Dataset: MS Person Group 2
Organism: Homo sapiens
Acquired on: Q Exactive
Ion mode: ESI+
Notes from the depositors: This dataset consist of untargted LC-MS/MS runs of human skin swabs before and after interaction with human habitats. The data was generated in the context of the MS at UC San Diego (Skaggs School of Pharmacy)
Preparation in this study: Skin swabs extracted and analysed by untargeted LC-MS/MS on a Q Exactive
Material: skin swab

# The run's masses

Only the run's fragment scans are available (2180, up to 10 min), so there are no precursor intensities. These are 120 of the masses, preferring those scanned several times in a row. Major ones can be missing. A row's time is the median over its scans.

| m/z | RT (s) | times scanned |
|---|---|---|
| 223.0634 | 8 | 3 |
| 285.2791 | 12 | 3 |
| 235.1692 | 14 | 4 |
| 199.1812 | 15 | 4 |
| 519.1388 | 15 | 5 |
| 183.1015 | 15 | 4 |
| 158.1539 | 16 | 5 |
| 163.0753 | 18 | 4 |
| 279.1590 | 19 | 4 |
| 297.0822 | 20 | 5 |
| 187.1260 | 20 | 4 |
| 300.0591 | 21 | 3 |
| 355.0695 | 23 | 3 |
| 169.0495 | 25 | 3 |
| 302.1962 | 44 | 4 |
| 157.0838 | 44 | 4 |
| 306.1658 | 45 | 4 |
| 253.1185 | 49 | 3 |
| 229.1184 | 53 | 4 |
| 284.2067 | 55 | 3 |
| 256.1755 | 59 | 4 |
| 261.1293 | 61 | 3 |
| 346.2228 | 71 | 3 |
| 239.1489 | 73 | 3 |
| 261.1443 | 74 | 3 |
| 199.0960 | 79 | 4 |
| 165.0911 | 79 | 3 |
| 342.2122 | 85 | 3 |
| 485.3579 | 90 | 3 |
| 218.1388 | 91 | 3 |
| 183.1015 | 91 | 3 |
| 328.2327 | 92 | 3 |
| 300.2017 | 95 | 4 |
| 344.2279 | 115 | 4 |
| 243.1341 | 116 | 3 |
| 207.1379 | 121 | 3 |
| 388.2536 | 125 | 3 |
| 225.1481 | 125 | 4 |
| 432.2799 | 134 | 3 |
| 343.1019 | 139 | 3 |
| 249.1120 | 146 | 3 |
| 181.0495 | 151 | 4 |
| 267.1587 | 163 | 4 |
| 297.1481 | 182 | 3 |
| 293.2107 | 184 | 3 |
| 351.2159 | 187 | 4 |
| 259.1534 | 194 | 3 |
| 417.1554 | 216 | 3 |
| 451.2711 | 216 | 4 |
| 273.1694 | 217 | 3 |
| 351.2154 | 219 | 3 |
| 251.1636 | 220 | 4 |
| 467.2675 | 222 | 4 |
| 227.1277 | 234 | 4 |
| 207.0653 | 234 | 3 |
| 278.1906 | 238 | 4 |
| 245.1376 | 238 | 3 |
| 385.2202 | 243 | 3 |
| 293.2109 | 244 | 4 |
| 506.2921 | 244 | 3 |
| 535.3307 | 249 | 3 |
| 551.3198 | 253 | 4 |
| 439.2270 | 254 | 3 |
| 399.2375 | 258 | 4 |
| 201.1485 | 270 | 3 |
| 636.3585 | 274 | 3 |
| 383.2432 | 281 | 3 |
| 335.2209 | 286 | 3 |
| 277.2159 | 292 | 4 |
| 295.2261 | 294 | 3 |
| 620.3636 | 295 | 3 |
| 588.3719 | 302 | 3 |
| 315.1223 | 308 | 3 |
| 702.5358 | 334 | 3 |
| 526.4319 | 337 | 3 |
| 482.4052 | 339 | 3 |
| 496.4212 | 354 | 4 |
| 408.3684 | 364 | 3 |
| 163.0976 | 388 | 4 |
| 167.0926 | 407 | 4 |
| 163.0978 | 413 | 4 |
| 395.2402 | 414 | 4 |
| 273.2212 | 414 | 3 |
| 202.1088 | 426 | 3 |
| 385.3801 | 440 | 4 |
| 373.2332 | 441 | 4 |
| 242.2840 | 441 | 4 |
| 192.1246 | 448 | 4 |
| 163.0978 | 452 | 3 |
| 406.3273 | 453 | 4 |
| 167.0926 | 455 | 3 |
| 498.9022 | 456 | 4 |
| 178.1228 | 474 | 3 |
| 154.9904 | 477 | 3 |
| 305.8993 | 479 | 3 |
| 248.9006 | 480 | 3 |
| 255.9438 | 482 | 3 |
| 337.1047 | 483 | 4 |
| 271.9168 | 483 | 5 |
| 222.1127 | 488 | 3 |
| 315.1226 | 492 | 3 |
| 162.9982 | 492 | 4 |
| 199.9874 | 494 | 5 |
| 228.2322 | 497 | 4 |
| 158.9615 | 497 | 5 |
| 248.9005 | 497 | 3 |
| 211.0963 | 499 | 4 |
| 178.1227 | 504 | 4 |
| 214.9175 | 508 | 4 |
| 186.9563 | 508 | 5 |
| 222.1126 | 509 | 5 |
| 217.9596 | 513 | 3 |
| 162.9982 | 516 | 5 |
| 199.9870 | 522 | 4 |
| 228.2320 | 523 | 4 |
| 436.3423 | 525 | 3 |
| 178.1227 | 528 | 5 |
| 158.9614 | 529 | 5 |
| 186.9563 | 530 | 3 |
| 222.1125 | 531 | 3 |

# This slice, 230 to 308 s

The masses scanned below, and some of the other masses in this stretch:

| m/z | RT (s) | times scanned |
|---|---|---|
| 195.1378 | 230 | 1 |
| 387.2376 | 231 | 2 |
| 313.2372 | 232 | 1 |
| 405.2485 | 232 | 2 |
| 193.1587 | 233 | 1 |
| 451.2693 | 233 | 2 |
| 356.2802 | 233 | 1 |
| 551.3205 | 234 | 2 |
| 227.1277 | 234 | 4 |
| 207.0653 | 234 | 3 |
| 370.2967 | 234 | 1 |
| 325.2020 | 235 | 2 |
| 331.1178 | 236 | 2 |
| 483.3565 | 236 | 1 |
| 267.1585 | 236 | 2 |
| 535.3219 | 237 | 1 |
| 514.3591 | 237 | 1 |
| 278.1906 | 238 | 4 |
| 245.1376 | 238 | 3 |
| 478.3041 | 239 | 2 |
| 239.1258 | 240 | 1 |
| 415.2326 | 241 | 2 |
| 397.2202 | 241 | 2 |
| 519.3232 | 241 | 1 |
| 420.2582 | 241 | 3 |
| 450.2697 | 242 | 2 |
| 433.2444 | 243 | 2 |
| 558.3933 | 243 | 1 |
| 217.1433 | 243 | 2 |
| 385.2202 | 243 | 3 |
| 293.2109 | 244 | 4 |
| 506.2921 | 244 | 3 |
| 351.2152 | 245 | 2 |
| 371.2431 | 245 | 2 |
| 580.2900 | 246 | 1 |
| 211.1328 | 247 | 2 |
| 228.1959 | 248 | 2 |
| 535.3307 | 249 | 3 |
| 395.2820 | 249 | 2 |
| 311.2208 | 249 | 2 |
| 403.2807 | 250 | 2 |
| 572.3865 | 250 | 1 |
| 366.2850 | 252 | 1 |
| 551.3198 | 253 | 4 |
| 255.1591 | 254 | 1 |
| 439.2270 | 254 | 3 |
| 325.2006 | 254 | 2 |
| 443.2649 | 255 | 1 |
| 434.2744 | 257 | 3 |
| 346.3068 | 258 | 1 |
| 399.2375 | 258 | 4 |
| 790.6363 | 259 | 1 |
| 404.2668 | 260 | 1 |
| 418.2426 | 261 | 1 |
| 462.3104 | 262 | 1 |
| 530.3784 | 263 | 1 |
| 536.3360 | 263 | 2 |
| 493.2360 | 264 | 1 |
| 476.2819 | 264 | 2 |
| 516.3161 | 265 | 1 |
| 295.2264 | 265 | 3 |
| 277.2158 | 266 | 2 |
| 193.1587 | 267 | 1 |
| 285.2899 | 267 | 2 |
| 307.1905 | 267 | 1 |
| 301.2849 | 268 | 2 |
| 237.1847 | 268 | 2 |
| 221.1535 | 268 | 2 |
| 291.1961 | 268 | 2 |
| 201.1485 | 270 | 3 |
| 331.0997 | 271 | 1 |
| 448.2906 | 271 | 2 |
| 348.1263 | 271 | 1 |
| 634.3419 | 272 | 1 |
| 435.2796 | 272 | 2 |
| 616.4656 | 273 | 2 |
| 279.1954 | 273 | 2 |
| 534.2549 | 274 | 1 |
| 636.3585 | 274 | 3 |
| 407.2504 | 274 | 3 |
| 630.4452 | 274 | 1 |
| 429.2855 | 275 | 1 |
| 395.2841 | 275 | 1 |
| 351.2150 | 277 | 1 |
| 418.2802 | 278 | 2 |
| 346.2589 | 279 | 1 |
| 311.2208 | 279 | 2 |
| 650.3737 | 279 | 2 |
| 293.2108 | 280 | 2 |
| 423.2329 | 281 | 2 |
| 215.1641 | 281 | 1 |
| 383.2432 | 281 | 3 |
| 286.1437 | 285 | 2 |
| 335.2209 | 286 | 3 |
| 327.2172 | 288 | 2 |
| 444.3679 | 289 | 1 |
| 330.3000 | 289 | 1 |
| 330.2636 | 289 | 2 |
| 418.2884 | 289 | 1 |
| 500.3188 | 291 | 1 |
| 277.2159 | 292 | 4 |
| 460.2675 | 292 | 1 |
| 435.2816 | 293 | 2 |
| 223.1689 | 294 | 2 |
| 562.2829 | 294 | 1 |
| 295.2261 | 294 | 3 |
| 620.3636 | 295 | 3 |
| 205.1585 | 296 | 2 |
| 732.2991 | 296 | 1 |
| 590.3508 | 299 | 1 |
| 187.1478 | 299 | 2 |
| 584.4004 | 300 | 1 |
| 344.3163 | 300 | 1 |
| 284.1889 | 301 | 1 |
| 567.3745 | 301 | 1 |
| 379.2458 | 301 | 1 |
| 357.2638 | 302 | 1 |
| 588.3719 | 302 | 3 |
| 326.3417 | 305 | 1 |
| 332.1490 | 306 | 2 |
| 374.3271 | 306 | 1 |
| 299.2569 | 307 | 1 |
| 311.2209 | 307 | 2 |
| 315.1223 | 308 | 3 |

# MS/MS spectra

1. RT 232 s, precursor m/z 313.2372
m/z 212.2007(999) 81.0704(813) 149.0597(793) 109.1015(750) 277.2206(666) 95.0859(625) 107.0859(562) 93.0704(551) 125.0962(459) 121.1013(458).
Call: The ion is C18H33O4+. Estimated probability 1.00.
Assigned peaks: 81.0704 = C6H9+ | 93.0704 = C7H9+ | 95.0859 = C7H11+ | 107.0859 = C8H11+ | 109.1015 = C8H13+ | 121.1013 = C9H13+ | 125.0962 = C8H13O+ | 149.0597 = C9H9O2+

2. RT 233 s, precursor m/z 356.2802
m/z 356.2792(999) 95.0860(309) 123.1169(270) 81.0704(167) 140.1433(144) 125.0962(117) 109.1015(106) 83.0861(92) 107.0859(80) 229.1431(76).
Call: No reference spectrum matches. Candidate ion formulas, none certain: C20H38NO4+, score 0.84. Assuming C20H38NO4+: assigned product ions: 229.1431 C12H21O4+, 125.0962 C8H13O+, 123.1169 C9H15+, 109.1015 C8H13+, 107.0859 C8H11+, 95.0860 C7H11+, 83.0861 C6H11+, 81.0704 C6H9+.

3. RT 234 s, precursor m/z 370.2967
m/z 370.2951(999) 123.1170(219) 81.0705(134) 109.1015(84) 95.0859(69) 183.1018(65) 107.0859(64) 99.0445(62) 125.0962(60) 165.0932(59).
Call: Tentative composition C21H40NO4+. Estimated probability 0.79.
Assigned peaks: 81.0705 = C6H9+ | 95.0859 = C7H11+ | 99.0445 = C5H7O2+ | 107.0859 = C8H11+ | 109.1015 = C8H13+ | 123.1170 = C9H15+ | 125.0962 = C8H13O+ | 183.1018 = C10H15O3+ | 370.2951 = C21H40NO4+ precursor

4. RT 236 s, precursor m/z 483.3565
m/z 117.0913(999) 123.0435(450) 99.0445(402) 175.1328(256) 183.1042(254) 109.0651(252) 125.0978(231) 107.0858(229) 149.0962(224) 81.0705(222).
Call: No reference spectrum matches. No confident formula. Small ions: 149.0962 C10H13O+, 117.0913 C6H13O2+, 109.0651 C7H9O+, 107.0858 C8H11+, 99.0445 C5H7O2+, 81.0705 C6H9+.

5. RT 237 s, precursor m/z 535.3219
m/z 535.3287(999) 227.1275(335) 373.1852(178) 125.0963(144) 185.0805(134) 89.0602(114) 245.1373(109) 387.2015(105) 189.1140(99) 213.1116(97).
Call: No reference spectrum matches. Candidate ion formulas, none certain: C25H47N2O10+, score 0.22. Small ions: 125.0963 C8H13O+, 89.0602 C4H9O2+. Commonly read as 89.0602 (polyethylene glycol unit), though other structures fit.

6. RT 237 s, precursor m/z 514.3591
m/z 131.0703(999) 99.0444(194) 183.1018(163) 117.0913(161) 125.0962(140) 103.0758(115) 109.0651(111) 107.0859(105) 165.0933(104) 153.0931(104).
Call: Tentative composition C24H52NO10+. This spectrum alone may not be enough to confirm it. Estimated probability 0.65.
Chance of each structure for C24H48O10 [M+NH4]+: 0.06 CCCCC(CC)C(=O)OCCOCCOCCOCCOCCOCCOCCOCCO | 0.06 CCCCCCCC(=O)OCCOCCOCCOCCOCCOCCOCCOCCO | 0.88 none of these
Assigned peaks: 99.0444 = C5H7O2+ | 103.0758 = C5H11O2+ | 107.0859 = C8H11+ | 109.0651 = C7H9O+ | 117.0913 = C6H13O2+ | 125.0962 = C8H13O+ | 131.0703 = C6H11O3+ | 183.1018 = C10H15O3+

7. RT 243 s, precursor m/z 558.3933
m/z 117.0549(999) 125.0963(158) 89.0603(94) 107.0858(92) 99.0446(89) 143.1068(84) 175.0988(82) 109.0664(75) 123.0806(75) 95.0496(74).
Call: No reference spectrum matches. Candidate ion formulas, none certain: C37H52NO3+, score 0.47. Small ions: 143.1068 C8H15O2+, 125.0963 C8H13O+, 123.0806 C8H11O+, 117.0549 C5H9O3+, 107.0858 C8H11+, 99.0446 C5H7O2+, 95.0496 C6H7O+, 89.0603 C4H9O2+.

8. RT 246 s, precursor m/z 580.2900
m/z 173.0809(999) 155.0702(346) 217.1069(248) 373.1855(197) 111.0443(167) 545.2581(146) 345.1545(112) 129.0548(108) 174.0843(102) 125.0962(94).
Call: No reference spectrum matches. Candidate ion formulas, none certain: C33H42NO8+, score 0.55. Assuming C33H42NO8+: fragments: 373.1855 C18H29O8+, 345.1545 C16H25O8+, 217.1069 C10H17O5+, 173.0809 C8H13O4+, 155.0702 C8H11O3+, 129.0548 C6H9O3+, 125.0962 C8H13O+, 111.0443 C6H7O2+.

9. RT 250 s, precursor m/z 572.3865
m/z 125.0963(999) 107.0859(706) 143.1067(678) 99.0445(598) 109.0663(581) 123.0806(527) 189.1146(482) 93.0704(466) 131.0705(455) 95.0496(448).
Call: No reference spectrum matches. No confident formula. Small ions: 131.0705 C6H11O3+, 125.0963 C8H13O+, 123.0806 C8H11O+, 107.0859 C8H11+, 99.0445 C5H7O2+, 95.0496 C6H7O+, 93.0704 C7H9+.

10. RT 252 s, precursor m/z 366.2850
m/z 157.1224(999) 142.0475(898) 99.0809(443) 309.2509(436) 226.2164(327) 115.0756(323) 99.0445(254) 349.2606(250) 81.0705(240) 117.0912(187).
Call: Ion C18H40NO6+, likely [M+NH4]+ of C18H36O6; structure open. Estimated probability 0.87.
Chance of each structure for C18H36O6 [M+NH4]+: 0.07 CC1COC(C)COC(C)COC(C)COC(C)COC(C)CO1 | 0.04 1,5,9,13,17,21-hexaoxacyclotetracosane, C1COCCCOCCCOCCCOCCCOCCCOC1 | 0.04 C=CCOCC(C)OCC(C)OCC(C)OCC(C)OCC(C)O | 0.85 none of these
Assigned peaks: 81.0705 = C6H9+ | 99.0445 = C5H7O2+ | 99.0809 = C6H11O+ | 115.0756 = C6H11O2+ | 117.0912 = C6H13O2+ | 157.1224 = C9H17O2+

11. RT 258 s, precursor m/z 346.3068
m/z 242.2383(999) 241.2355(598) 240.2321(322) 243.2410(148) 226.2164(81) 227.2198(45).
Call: Tentative composition C18H40N3O3+. Another ion of the same compound would help confirm this.

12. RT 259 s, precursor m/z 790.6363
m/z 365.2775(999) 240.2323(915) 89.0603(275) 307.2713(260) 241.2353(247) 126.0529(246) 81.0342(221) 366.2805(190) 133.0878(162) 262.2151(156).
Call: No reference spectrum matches. No confident formula. Small ions: 89.0603 C4H9O2+, 81.0342 C5H5O+. Commonly read as 89.0603 (polyethylene glycol unit), though other structures fit.

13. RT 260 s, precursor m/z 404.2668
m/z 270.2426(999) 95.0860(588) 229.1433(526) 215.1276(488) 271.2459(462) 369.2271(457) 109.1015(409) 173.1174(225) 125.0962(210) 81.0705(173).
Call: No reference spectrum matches. No confident formula. Small ions: 125.0962 C8H13O+, 109.1015 C8H13+, 95.0860 C7H11+, 81.0705 C6H9+.

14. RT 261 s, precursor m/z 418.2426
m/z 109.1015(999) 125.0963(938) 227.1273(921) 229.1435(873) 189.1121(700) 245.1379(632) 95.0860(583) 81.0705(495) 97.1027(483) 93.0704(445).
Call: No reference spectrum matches. Candidate ion formulas, none certain: C20H36NO8+, score 0.47. Small ions: 125.0963 C8H13O+, 109.1015 C8H13+, 95.0860 C7H11+, 93.0704 C7H9+, 81.0705 C6H9+.

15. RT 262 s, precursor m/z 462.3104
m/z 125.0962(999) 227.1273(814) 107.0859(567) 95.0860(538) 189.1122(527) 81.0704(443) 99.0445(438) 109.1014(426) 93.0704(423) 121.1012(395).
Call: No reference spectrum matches. No confident formula. Small ions: 125.0962 C8H13O+, 121.1012 C9H13+, 109.1014 C8H13+, 107.0859 C8H11+, 99.0445 C5H7O2+, 95.0860 C7H11+, 93.0704 C7H9+, 81.0704 C6H9+.

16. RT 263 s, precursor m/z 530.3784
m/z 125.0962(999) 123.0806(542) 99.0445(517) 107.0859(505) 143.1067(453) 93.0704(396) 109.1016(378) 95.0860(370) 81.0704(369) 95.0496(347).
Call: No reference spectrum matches. No confident formula. Small ions: 143.1067 C8H15O2+, 125.0962 C8H13O+, 123.0806 C8H11O+, 109.1016 C8H13+, 107.0859 C8H11+, 99.0445 C5H7O2+, 95.0860 C7H11+, 95.0496 C6H7O+, 93.0704 C7H9+, 81.0704 C6H9+.

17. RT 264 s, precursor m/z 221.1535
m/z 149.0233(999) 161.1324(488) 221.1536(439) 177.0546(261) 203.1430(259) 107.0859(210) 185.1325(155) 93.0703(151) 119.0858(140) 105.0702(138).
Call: Ion C14H21O2+, likely [M+H]+ of C14H20O2; structure open. Estimated probability 0.77.
Assigned peaks: 93.0703 = C7H9+ | 105.0702 = C8H9+ | 107.0859 = C8H11+ | 119.0858 = C9H11+ | 161.1324 = C12H17+ | 185.1325 = C14H17+ | 203.1430 = C14H19O+ | 221.1536 = C14H21O2+ precursor

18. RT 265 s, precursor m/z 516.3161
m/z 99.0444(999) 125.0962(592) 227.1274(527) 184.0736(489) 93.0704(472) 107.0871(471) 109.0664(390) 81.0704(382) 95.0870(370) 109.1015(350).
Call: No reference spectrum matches. Candidate ion formulas, none certain: C26H46NO9+, score 0.52. Assuming C26H46NO9+: fragments: 227.1274 C12H19O4+, 125.0962 C8H13O+, 109.1015 C8H13+, 99.0444 C5H7O2+, 93.0704 C7H9+, 81.0704 C6H9+.

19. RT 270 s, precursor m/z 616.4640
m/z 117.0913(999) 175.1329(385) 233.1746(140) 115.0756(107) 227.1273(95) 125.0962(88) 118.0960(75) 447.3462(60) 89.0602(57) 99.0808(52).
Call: [M+NH4]+ of C30H62O11; best candidate, uncertain: PPG (10), CC(O)COC(C)COC(C)COC(C)COC(C)COC(C)COC(C)COC(C)COC(C)COC(C)CO. Estimated probability 0.67.
Chance of each structure for C30H62O11 [M+NH4]+: 0.67 PPG (10), CC(O)COC(C)COC(C)COC(C)COC(C)COC(C)COC(C)COC(C)COC(C)COC(C)CO | 0.07 CC(O)COC(C)COC(C)COC(C)COC(C)COCC(C)OCC(C)OCC(C)OCC(C)OCC(C)O | 0.26 none of these
Assigned peaks: 89.0602 = C4H9O2+ | 99.0808 = C6H11O+ | 115.0756 = C6H11O2+ | 117.0913 = C6H13O2+ | 125.0962 = C8H13O+ | 175.1329 = C9H19O3+ | 227.1273 = C12H19O4+ | 233.1746 = C12H25O4+

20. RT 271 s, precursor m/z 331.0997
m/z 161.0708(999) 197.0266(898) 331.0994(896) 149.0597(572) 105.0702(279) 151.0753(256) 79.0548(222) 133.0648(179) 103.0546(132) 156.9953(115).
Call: The ion is C18H19O4S+. Estimated probability 0.99. Class: Benzene and substituted derivatives.
Assigned peaks: 79.0548 = C6H7+ | 103.0546 = C8H7+ | 105.0702 = C8H9+ | 133.0648 = C9H9O+ | 149.0597 = C9H9O2+ | 151.0753 = C9H11O2+ | 156.9953 = C6H5O3S+ | 197.0266 = C9H9O3S+ | 331.0994 = C18H19O4S+ precursor

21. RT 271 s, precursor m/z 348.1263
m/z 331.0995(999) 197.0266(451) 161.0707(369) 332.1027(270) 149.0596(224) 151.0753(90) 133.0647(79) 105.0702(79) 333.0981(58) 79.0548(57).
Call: [M+NH4]+ of C18H18O4S; probably 4,4'-Sulfonylbis[2-(prop-2-en-1-yl)phenol], C=CCc1cc(S(=O)(=O)c2ccc(O)c(CC=C)c2)ccc1O or a near isomer. Estimated probability 0.78.
Chance of each structure for C18H18O4S [M+NH4]+: 0.45 4,4'-Sulfonylbis[2-(prop-2-en-1-yl)phenol], C=CCc1cc(S(=O)(=O)c2ccc(O)c(CC=C)c2)ccc1O | 0.12 1-prop-2-enoxy-4-(4-prop-2-enoxyphenyl)sulfonylbenzene, C=CCOc1ccc(S(=O)(=O)c2ccc(OCC=C)cc2)cc1 | 0.43 none of these
Assigned peaks: 79.0548 = C6H7+ | 105.0702 = C8H9+ | 133.0647 = C9H9O+ | 149.0596 = C9H9O2+ | 151.0753 = C9H11O2+ | 197.0266 = C9H9O3S+ | 331.0995 = C18H19O4S+

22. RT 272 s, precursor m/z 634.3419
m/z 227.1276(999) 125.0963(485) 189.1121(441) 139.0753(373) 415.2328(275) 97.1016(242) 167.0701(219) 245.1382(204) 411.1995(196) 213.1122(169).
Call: Tentative composition C30H52NO13+. Estimated probability 0.69.
Assigned peaks: 97.1016 = C7H13+ | 125.0963 = C8H13O+ | 139.0753 = C8H11O2+ | 167.0701 = C9H11O3+ | 189.1121 = C9H17O4+ | 213.1122 = C11H17O4+ | 227.1276 = C12H19O4+ | 245.1382 = C12H21O5+ | 411.1995 = C21H31O8+ | 415.2328 = C21H35O8+

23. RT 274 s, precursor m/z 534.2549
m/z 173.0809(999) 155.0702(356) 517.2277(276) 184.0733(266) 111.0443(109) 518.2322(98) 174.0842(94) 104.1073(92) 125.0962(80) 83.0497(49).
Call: Ion C24H40NO12+, likely [M+NH4]+ of C24H36O12; structure open. Estimated probability 0.88.
Chance of each structure for C24H36O12 [M+NH4]+: 0.22 O=C1CCCCC(=O)OCCOC(=O)CCCCC(=O)OCCOC(=O)CCCCC(=O)OCCO1 (in silico) | 0.78 none of these
Assigned peaks: 83.0497 = C5H7O+ | 111.0443 = C6H7O2+ | 125.0962 = C8H13O+ | 155.0702 = C8H11O3+ | 173.0809 = C8H13O4+ | 517.2277 = C24H37O12+

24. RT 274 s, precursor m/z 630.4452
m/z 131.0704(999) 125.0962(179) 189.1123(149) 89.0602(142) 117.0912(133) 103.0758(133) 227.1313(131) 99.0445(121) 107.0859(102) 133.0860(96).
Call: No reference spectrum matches. No confident formula. Small ions: 133.0860 C6H13O3+, 131.0704 C6H11O3+, 125.0962 C8H13O+, 117.0912 C6H13O2+, 107.0859 C8H11+, 103.0758 C5H11O2+, 99.0445 C5H7O2+, 89.0602 C4H9O2+.

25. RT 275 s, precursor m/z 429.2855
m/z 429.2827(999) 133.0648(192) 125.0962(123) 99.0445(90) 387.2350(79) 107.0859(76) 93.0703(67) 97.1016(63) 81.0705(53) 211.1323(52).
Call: Tentative composition C23H41O7+. Possibly formed in the source. Estimated probability 0.56.
Assigned peaks: 81.0705 = C6H9+ | 93.0703 = C7H9+ | 97.1016 = C7H13+ | 99.0445 = C5H7O2+ | 107.0859 = C8H11+ | 125.0962 = C8H13O+ | 133.0648 = C9H9O+ | 211.1323 = C12H19O3+ | 429.2827 = C23H41O7+ precursor

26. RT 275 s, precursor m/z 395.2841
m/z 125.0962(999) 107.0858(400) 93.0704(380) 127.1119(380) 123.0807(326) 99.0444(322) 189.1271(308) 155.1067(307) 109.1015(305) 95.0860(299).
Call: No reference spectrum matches. No confident formula. Small ions: 127.1119 C8H15O+, 125.0962 C8H13O+, 123.0807 C8H11O+, 109.1015 C8H13+, 107.0858 C8H11+, 99.0444 C5H7O2+, 95.0860 C7H11+, 93.0704 C7H9+.

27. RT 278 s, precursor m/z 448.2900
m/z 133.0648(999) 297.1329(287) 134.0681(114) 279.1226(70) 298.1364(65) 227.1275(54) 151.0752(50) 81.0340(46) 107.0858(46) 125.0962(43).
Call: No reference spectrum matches. Candidate ion formulas, none certain: C22H42NO8+, score 0.26.

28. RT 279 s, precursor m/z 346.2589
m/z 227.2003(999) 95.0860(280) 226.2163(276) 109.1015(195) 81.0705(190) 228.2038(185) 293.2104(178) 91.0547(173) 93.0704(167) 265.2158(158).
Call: Tentative composition C18H36NO5+. Estimated probability 0.61.
Assigned peaks: 81.0705 = C6H9+ | 91.0547 = C7H7+ | 93.0704 = C7H9+ | 95.0860 = C7H11+ | 109.1015 = C8H13+ | 226.2163 = C14H28NO+ | 227.2003 = C14H27O2+ | 265.2158 = C17H29O2+ | 293.2104 = C18H29O3+

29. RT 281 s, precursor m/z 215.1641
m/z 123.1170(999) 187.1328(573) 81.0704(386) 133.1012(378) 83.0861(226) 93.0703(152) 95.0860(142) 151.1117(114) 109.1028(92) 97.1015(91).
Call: [M+H]+ of C12H22O3; a weak lead is ethyl 9-oxodecanoate, CCOC(=O)CCCCCCCC(C)=O or something close to it. Estimated probability 0.51. Class: Fatty Acyls.
Chance of each structure for C12H22O3 [M+H]+: 0.43 ethyl 9-oxodecanoate, CCOC(=O)CCCCCCCC(C)=O | 0.57 none of these
Assigned peaks: 81.0704 = C6H9+ | 83.0861 = C6H11+ | 93.0703 = C7H9+ | 95.0860 = C7H11+ | 97.1015 = C7H13+ | 123.1170 = C9H15+ | 133.1012 = C10H13+ | 151.1117 = C10H15O+ | 187.1328 = C10H19O3+

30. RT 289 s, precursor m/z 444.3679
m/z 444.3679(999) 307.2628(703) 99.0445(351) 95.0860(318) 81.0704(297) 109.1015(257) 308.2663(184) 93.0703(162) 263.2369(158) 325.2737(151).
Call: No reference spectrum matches. Candidate ion formulas, none certain: C25H50NO5+, score 0.39. Small ions: 109.1015 C8H13+, 99.0445 C5H7O2+, 95.0860 C7H11+, 93.0703 C7H9+, 81.0704 C6H9+.

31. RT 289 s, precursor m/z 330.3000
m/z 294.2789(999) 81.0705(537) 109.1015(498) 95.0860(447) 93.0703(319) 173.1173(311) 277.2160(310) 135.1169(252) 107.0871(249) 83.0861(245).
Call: Tentative composition C19H40NO3+. Estimated probability 0.77.
Assigned peaks: 81.0705 = C6H9+ | 83.0861 = C6H11+ | 93.0703 = C7H9+ | 95.0860 = C7H11+ | 109.1015 = C8H13+ | 135.1169 = C10H15+ | 173.1173 = C9H17O3+ | 294.2789 = C19H36NO+

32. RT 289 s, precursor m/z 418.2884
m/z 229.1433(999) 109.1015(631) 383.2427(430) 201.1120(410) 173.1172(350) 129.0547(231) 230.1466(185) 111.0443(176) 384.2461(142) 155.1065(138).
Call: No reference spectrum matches. No confident formula. Small ions: 129.0547 C6H9O3+, 111.0443 C6H7O2+, 109.1015 C8H13+.

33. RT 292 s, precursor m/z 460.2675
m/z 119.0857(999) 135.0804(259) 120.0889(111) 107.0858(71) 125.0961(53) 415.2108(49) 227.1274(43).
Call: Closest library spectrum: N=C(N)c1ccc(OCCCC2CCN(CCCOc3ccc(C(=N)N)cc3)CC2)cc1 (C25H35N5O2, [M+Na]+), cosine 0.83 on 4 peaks; too weak to name it. No confident formula. Small ions: 125.0961 C8H13O+, 119.0857 C9H11+, 107.0858 C8H11+.

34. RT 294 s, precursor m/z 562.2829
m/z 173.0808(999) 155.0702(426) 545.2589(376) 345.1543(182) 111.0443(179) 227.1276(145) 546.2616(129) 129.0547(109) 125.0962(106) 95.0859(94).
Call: Ion C26H44NO12+, likely [M+NH4]+ of C26H40O12; structure open. Estimated probability 0.77.
Assigned peaks: 95.0859 = C7H11+ | 111.0443 = C6H7O2+ | 125.0962 = C8H13O+ | 129.0547 = C6H9O3+ | 155.0702 = C8H11O3+ | 173.0808 = C8H13O4+ | 227.1276 = C12H19O4+ | 345.1543 = C16H25O8+ | 545.2589 = C26H41O12+

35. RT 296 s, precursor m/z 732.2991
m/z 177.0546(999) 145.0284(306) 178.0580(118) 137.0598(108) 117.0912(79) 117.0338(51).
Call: [M+NH4]+ of C40H42O12; best candidate, uncertain: COc1cc(C=CC(=O)OCC(Cc2ccc(O)c(OC)c2)C(COC(=O)C=Cc2ccc(O)c(OC)c2)Cc2ccc(O)c(OC)c2)ccc1O. Estimated probability 0.62. Class: Dibenzylbutane lignans.
Chance of each structure for C40H42O12 [M+NH4]+: 0.62 COc1cc(C=CC(=O)OCC(Cc2ccc(O)c(OC)c2)C(COC(=O)C=Cc2ccc(O)c(OC)c2)Cc2ccc(O)c(OC)c2)ccc1O | 0.07 COc1ccc(C=CC(=O)OCC(Cc2ccc(O)c(OC)c2)C(COC(=O)C=Cc2ccc(O)c(OC)c2)Cc2ccc(O)c(OC)c2)cc1O | 0.31 none of these
Assigned peaks: 117.0338 = C8H5O+ | 117.0912 = C6H13O2+ | 137.0598 = C8H9O2+ | 145.0284 = C9H5O2+ | 177.0546 = C10H9O3+

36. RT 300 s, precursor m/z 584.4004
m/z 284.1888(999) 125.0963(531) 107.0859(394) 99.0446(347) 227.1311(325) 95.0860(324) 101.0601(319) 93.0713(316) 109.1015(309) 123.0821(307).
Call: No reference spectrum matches. No confident formula. Small ions: 125.0963 C8H13O+, 109.1015 C8H13+, 107.0859 C8H11+, 101.0601 C5H9O2+, 99.0446 C5H7O2+, 95.0860 C7H11+.

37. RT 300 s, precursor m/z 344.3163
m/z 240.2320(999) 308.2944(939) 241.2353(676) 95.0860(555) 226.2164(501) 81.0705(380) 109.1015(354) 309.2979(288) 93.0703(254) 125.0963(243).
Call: Ion C20H42NO3+, likely [M+H]+ of C20H41NO3; structure open. Estimated probability 0.84.
Assigned peaks: 81.0705 = C6H9+ | 93.0703 = C7H9+ | 95.0860 = C7H11+ | 109.1015 = C8H13+ | 125.0963 = C8H13O+ | 226.2164 = C14H28NO+ | 240.2320 = C15H30NO+ | 308.2944 = C20H38NO+

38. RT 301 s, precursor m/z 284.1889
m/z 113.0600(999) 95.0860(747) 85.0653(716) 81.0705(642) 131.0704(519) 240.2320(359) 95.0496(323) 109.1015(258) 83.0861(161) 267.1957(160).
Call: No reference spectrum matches. No confident formula. Small ions: 109.1015 C8H13+, 95.0860 C7H11+, 83.0861 C6H11+, 81.0705 C6H9+.

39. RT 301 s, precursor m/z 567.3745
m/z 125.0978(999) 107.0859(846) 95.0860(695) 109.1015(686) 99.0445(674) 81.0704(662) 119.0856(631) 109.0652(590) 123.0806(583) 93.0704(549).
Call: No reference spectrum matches. No confident formula. Small ions: 123.0806 C8H11O+, 119.0856 C9H11+, 109.1015 C8H13+, 109.0652 C7H9O+, 107.0859 C8H11+, 99.0445 C5H7O2+, 95.0860 C7H11+, 93.0704 C7H9+, 81.0704 C6H9+.

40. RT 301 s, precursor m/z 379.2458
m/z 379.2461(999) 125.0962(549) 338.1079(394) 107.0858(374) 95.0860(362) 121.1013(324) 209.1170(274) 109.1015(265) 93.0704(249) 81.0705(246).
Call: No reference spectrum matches. No confident formula. Small ions: 125.0962 C8H13O+, 121.1013 C9H13+, 109.1015 C8H13+, 107.0858 C8H11+, 95.0860 C7H11+, 93.0704 C7H9+, 81.0705 C6H9+.

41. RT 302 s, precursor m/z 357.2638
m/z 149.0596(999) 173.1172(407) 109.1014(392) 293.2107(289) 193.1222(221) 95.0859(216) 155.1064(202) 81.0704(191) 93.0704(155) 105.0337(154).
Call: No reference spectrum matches. No confident formula. Small ions: 109.1014 C8H13+, 95.0859 C7H11+, 93.0704 C7H9+, 81.0704 C6H9+.

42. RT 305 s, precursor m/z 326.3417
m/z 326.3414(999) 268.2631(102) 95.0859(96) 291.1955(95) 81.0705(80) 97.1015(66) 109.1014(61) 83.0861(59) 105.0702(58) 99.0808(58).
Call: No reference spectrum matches. No confident formula. Small ions: 109.1014 C8H13+, 105.0702 C8H9+, 99.0808 C6H11O+, 97.1015 C7H13+, 95.0859 C7H11+, 83.0861 C6H11+, 81.0705 C6H9+.

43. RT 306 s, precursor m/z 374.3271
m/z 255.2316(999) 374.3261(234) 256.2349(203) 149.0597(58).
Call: [M]+ of C21H44NO4; probably bis(2-hydroxyethyl)-methyl-(2-tetradecanoyloxyethyl)azanium, CCCCCCCCCCCCCC(=O)OCC[N+](C)(CCO)CCO or a near isomer. Estimated probability 0.73.
Assigned peaks: 255.2316 = C16H31O2+ | 374.3261 = C21H44NO4+ precursor

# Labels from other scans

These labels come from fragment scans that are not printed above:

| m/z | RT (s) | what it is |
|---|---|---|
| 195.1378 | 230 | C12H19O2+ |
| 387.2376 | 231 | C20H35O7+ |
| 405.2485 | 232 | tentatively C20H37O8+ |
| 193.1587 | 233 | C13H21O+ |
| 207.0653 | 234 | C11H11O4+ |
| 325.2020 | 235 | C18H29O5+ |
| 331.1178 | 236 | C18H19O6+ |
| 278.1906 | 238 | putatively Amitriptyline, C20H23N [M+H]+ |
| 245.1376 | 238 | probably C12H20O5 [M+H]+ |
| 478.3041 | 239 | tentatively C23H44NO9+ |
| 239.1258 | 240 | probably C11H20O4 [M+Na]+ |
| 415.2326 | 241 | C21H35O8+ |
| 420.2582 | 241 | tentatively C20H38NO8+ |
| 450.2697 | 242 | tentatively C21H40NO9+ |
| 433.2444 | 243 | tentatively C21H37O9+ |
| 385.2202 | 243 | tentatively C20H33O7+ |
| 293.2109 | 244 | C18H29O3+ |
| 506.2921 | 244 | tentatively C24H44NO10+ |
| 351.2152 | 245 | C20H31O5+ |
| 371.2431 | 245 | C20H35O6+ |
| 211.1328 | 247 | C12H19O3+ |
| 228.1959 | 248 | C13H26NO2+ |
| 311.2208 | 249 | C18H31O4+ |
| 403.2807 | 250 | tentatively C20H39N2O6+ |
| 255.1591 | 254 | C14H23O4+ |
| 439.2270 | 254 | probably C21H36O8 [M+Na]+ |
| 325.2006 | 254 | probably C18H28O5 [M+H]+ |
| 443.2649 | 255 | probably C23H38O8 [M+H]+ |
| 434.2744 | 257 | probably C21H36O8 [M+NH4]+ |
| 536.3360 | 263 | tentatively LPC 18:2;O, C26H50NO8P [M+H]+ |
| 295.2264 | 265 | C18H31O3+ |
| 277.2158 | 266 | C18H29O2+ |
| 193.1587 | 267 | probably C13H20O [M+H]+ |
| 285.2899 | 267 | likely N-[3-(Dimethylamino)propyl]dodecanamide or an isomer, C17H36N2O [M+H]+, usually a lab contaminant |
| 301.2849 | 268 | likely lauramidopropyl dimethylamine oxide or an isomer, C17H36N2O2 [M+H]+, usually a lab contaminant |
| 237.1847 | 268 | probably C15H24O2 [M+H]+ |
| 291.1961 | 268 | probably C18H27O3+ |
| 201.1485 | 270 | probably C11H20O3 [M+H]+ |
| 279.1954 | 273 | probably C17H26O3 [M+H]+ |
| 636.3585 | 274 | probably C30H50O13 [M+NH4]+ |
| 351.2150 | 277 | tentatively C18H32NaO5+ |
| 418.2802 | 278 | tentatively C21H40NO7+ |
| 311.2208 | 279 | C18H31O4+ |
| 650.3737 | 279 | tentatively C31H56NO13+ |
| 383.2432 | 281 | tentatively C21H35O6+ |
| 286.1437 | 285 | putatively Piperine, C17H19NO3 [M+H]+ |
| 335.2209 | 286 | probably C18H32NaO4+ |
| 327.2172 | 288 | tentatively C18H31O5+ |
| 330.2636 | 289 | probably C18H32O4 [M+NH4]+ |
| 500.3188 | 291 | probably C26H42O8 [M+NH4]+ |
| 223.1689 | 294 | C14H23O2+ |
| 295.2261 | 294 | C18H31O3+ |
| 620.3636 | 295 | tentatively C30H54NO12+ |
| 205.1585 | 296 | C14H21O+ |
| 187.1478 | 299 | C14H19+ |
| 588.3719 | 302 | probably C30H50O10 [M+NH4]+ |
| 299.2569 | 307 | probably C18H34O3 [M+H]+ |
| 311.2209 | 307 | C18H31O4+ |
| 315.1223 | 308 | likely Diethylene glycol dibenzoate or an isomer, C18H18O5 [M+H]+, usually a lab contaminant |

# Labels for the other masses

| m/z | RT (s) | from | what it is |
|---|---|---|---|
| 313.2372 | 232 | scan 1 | C18H33O4+ |
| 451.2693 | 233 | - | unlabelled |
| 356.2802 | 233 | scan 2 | unlabelled |
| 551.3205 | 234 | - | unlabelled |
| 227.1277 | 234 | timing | probably [M+H-H2O]+ of the molecule that gives 245.1376 (C12H20O5) |
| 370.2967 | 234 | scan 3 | tentatively C21H40NO4+ |
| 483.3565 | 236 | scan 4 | unlabelled |
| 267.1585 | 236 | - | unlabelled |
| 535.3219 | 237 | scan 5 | unlabelled |
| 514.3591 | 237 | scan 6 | tentatively C24H52NO10+ |
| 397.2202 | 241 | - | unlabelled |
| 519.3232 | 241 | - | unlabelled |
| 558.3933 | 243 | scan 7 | unlabelled |
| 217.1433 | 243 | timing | probably [M+H]+ of the molecule that gives 239.1258 (C11H20O4) |
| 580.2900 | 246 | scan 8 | unlabelled |
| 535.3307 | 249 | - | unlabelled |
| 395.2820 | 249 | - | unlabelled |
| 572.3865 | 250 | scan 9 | unlabelled |
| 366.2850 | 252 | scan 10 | probably C18H36O6 [M+NH4]+ |
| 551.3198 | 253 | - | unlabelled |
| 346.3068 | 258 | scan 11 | tentatively C18H40N3O3+ |
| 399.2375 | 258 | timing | probably [M+H-H2O]+ of the molecule that gives 434.2744 (C21H36O8) |
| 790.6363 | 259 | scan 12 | unlabelled |
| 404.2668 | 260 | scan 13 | unlabelled |
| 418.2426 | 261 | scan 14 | unlabelled |
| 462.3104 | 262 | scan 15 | unlabelled |
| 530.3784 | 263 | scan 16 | unlabelled |
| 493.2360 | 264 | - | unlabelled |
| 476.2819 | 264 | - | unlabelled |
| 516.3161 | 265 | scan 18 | unlabelled |
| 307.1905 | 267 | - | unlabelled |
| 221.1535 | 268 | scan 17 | probably C14H20O2 [M+H]+ |
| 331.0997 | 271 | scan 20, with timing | probably [M+H]+ of the molecule that gives 348.1263 (likely 4,4'-Sulfonylbis[2-(prop-2-en-1-yl)phenol] or an isomer), usually a lab contaminant |
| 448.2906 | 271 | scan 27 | unlabelled |
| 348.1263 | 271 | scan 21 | likely 4,4'-Sulfonylbis[2-(prop-2-en-1-yl)phenol] or an isomer, C18H18O4S [M+NH4]+, usually a lab contaminant |
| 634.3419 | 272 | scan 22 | tentatively C30H52NO13+ |
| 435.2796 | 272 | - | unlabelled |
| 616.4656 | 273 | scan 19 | tentatively PPG (10), C30H62O11 [M+NH4]+, usually a lab contaminant |
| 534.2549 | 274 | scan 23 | probably C24H36O12 [M+NH4]+ |
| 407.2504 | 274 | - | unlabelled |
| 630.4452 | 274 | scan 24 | unlabelled |
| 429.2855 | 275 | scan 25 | tentatively C23H41O7+ |
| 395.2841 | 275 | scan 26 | unlabelled |
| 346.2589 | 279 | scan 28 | tentatively C18H36NO5+ |
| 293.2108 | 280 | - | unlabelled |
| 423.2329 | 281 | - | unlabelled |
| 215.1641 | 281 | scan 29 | tentatively ethyl 9-oxodecanoate or an isomer, C12H22O3 [M+H]+ |
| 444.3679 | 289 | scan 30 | unlabelled |
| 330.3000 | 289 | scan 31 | tentatively C19H40NO3+ |
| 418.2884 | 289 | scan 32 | unlabelled |
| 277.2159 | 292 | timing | probably [M+H-2H2O]+ of the molecule that gives 330.2636 (C18H32O4) |
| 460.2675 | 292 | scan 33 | unlabelled |
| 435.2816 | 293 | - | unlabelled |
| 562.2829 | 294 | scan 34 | probably C26H40O12 [M+NH4]+ |
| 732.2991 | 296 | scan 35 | tentatively COc1cc(C=CC(=O)OCC(Cc2ccc(O)c(OC)c2)C(COC(=O)C=Cc2ccc(O)c(OC)c2)Cc2ccc(O)c(OC)c2)ccc1O, C40H42O12 [M+NH4]+ |
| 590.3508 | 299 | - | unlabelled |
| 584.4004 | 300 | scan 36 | unlabelled |
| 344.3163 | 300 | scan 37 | probably C20H41NO3 [M+H]+ |
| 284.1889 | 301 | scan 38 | unlabelled |
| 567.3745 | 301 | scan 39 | unlabelled |
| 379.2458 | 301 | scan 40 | unlabelled |
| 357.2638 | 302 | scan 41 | unlabelled |
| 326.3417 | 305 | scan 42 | unlabelled |
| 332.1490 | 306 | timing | probably [M+NH4]+ of the molecule that gives 315.1223 (likely Diethylene glycol dibenzoate or an isomer), usually a lab contaminant |
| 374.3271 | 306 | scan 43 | likely bis(2-hydroxyethyl)-methyl-(2-tetradecanoyloxyethyl)azanium or an isomer, C21H44NO4 [M]+, usually a lab contaminant |

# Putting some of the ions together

- At 238 s, 2 masses probably come from one molecule, C12H20O5: 245.1376 [M+H]+ and 227.1277 [M+H-H2O]+.
- At 240 s, 2 masses probably come from one molecule, C11H20O4: 239.1258 [M+Na]+ and 217.1433 [M+H]+.
- At 257 s, 2 masses probably come from one molecule, C21H36O8: 434.2744 [M+NH4]+ and 399.2375 [M+H-H2O]+.
- At 271 s, 2 masses probably come from one molecule, likely 4,4'-Sulfonylbis[2-(prop-2-en-1-yl)phenol] or an isomer (C18H18O4S), usually a lab contaminant: 348.1263 [M+NH4]+ and 331.0997 [M+H]+.
- At 289 s, 2 masses probably come from one molecule, C18H32O4: 330.2636 [M+NH4]+ and 277.2159 [M+H-2H2O]+.
- At 308 s, 2 masses probably come from one molecule, likely Diethylene glycol dibenzoate or an isomer (C18H18O5), usually a lab contaminant: 315.1223 [M+H]+ and 332.1490 [M+NH4]+.